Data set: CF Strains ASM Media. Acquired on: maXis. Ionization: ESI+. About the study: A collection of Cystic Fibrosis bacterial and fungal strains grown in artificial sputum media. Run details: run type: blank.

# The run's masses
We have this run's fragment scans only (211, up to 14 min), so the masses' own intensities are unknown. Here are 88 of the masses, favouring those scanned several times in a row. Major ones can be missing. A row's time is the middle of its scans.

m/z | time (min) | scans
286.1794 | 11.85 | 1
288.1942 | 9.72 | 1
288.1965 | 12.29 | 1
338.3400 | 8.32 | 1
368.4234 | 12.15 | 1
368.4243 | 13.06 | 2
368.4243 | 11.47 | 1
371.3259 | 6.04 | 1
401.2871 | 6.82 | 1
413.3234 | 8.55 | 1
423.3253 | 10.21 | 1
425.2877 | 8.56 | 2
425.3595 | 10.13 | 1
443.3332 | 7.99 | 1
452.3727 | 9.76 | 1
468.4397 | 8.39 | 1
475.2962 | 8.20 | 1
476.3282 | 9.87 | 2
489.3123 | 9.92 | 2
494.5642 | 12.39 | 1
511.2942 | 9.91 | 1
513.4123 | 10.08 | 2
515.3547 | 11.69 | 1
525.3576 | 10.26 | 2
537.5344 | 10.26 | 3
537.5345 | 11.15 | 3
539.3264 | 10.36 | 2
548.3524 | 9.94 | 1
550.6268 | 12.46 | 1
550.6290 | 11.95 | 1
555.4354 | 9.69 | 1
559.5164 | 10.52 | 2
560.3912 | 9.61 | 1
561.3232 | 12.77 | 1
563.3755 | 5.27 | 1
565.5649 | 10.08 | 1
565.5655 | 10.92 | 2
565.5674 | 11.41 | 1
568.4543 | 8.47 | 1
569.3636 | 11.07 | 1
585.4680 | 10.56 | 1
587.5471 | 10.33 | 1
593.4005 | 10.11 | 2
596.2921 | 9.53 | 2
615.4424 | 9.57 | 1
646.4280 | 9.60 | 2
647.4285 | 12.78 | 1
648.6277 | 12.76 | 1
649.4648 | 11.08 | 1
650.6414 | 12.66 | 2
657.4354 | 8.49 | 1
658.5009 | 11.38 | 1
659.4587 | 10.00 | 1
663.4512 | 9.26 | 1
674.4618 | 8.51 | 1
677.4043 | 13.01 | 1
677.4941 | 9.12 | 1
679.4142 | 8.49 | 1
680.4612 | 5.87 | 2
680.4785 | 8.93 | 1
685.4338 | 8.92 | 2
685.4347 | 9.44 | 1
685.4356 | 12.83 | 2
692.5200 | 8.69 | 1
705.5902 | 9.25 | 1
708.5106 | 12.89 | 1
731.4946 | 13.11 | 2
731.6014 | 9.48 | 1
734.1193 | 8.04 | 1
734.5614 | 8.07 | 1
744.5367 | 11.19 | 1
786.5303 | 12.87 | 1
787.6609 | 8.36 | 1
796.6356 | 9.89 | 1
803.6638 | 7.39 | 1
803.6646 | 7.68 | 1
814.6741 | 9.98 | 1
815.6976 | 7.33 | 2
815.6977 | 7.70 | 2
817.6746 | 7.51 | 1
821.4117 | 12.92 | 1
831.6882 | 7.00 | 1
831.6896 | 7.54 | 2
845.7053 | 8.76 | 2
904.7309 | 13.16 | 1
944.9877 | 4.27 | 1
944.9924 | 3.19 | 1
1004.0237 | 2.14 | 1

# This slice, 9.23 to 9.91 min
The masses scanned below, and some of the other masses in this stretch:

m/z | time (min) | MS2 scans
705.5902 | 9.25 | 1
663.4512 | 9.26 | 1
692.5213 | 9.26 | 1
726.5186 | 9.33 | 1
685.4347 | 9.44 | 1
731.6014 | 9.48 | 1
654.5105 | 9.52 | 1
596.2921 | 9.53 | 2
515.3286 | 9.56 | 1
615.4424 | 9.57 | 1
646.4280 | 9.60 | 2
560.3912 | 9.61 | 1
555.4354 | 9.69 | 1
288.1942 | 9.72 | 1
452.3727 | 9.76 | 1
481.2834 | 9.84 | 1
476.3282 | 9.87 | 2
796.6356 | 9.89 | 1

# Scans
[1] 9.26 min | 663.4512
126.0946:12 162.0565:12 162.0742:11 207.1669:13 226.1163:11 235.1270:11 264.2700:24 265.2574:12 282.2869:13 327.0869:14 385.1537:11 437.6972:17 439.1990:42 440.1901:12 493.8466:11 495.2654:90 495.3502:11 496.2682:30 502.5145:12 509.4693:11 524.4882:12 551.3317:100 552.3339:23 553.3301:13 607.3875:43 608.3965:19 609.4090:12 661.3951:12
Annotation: C42H64O4P+; most likely C42H63O4P as [M+H]+. No structure assigned.

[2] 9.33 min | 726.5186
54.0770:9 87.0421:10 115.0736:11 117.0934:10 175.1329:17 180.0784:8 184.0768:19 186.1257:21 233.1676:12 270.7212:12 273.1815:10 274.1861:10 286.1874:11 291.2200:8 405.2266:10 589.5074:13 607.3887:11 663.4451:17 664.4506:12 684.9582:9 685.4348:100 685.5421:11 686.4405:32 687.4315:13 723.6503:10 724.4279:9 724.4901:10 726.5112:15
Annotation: Tentative composition C39H78KNO6P+. This ion alone may not settle the call. Some main peaks are unassigned, so the spectrum may be mixed.

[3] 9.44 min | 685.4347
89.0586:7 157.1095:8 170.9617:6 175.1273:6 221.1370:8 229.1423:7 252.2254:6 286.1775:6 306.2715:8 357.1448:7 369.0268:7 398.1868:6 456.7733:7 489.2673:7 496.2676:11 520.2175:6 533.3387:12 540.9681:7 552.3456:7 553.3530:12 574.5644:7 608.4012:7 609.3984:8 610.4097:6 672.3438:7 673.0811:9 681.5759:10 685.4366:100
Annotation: The ion is C42H63NaO4P+. This ion alone may not settle the call.

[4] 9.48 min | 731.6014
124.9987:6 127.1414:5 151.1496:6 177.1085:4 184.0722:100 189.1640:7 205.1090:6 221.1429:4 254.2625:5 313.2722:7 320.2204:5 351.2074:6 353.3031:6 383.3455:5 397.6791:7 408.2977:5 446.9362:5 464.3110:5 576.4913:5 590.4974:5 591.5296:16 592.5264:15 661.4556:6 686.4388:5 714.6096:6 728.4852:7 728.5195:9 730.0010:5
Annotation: Tentative composition C41H84N2O6P+. Estimated probability 0.57.
Fragment ions: 184.0722 C5H15NO4P+; 189.1640 C14H21+; 313.2722 C19H37O3+; 320.2204 C19H30NO3+; 353.3031 C22H41O3+; 464.3110 C23H47NO6P+

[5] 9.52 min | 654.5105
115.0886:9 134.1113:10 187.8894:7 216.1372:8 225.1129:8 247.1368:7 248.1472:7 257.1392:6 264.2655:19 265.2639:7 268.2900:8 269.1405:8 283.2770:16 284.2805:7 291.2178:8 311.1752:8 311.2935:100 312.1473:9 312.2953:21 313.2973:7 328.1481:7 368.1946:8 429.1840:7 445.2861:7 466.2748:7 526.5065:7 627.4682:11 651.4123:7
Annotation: Tentatively CCCCCCCCCCCCCCCCCC(=O)OCCOCCOCCOCCOCCOCCOCCOCCO or a related isomer (C34H68O10, [M+NH4]+). This scan alone may not settle the call. Estimated probability 0.61.
Fragment ions: 216.1372 C14H18NO+; 225.1129 C12H17O4+; 248.1472 C11H22NO5+; 257.1392 C13H21O5+; 291.2178 C15H31O5+; 311.2935 C20H39O2+

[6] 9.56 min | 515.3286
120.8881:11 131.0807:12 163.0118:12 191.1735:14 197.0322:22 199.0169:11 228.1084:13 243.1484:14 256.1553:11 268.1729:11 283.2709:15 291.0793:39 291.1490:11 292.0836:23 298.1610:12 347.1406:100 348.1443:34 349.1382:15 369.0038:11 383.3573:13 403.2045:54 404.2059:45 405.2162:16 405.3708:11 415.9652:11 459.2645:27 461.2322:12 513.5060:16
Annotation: Tentative composition C31H48O4P+.

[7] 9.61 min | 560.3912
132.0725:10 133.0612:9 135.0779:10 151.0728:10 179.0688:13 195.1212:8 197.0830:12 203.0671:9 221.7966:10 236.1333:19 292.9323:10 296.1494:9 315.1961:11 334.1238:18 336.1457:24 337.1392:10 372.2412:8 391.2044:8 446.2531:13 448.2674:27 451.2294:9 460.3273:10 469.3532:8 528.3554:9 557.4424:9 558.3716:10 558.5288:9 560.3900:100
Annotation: Tentative composition C31H55NNaO6+. This scan alone may not settle the call.

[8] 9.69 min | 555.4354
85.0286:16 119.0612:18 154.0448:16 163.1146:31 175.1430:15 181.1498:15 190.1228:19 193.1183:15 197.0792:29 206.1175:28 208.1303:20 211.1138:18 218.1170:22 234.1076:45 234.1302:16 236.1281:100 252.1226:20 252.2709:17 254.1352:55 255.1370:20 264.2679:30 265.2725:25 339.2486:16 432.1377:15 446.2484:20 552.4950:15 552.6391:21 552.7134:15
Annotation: Tentative composition C31H59N2O6+. This ion alone may not settle the call.

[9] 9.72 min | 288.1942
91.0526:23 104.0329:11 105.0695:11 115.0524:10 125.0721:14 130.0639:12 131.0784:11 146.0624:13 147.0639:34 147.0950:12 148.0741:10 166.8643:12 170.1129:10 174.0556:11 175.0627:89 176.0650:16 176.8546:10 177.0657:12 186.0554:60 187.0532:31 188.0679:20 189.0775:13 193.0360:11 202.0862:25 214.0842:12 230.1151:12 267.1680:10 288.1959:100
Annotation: Tentative composition C18H26NO2+. Some main peaks are unassigned, so the spectrum may be mixed.

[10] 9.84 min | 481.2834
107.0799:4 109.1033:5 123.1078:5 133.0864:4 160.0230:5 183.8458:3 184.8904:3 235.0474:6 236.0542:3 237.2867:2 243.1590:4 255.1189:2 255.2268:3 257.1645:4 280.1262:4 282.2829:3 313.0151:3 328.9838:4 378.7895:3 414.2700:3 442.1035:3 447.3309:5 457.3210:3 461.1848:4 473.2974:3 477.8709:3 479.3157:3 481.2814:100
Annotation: The ion is C28H43NaO3P+. This ion alone may not settle the call.

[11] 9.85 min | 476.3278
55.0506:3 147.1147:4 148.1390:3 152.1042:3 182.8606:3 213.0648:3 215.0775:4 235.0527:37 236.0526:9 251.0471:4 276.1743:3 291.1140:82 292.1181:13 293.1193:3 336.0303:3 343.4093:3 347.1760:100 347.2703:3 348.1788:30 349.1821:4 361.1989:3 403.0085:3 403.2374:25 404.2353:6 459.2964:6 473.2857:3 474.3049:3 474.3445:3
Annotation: [M+NH4]+ of C28H43O3P; best candidate, uncertain: bis(2,4-ditert-butylphenyl) hydrogen phosphite, CC(C)(C)c1ccc(OP(O)Oc2ccc(C(C)(C)C)cc2C(C)(C)C)c(C(C)(C)C)c1. Estimated probability 0.56.
Fragment ions: 291.1140 C16H20O3P+; 347.1760 C20H28O3P+; 403.2374 C24H36O3P+ loss of C4H11N; 404.2353 C23H35NO3P+ loss of C5H12
Candidates for C28H43O3P [M+NH4]+, with the chance of each: bis(2,4-ditert-butylphenyl) hydrogen phosphite, CC(C)(C)c1ccc(OP(O)Oc2ccc(C(C)(C)C)cc2C(C)(C)C)c(C(C)(C)C)c1 (0.56); not listed (0.44)

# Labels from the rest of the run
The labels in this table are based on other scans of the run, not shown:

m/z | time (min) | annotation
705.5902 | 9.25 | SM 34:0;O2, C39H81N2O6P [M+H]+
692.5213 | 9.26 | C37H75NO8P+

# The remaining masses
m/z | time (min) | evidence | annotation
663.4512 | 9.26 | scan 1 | probably C42H63O4P [M+H]+
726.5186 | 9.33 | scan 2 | tentatively C39H78KNO6P+ (the spectrum may be mixed)
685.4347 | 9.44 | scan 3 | probably C42H63NaO4P+
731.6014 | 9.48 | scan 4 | tentatively C41H84N2O6P+
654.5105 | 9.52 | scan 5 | tentatively CCCCCCCCCCCCCCCCCC(=O)OCCOCCOCCOCCOCCOCCOCCOCCO or an isomer, C34H68O10 [M+NH4]+, usually a lab contaminant
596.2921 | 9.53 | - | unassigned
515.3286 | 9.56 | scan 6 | tentatively C31H48O4P+
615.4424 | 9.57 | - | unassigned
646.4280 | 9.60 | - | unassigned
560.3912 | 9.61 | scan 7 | tentatively C31H55NNaO6+
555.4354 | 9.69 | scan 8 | tentatively C31H59N2O6+
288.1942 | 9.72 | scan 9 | tentatively C18H26NO2+ (the spectrum may be mixed)
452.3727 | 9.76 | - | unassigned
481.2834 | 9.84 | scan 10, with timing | probably [M+Na]+ of the molecule that gives 476.3282 (C28H43O3P), usually a lab contaminant
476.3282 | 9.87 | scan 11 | tentatively bis(2,4-ditert-butylphenyl) hydrogen phosphite, C28H43O3P [M+NH4]+, usually a lab contaminant
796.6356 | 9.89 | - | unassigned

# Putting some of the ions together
- At 9.87 min, 2 masses probably come from one molecule, tentatively bis(2,4-ditert-butylphenyl) hydrogen phosphite (C28H43O3P), usually a lab contaminant: 476.3282 [M+NH4]+ and 481.2834 [M+Na]+.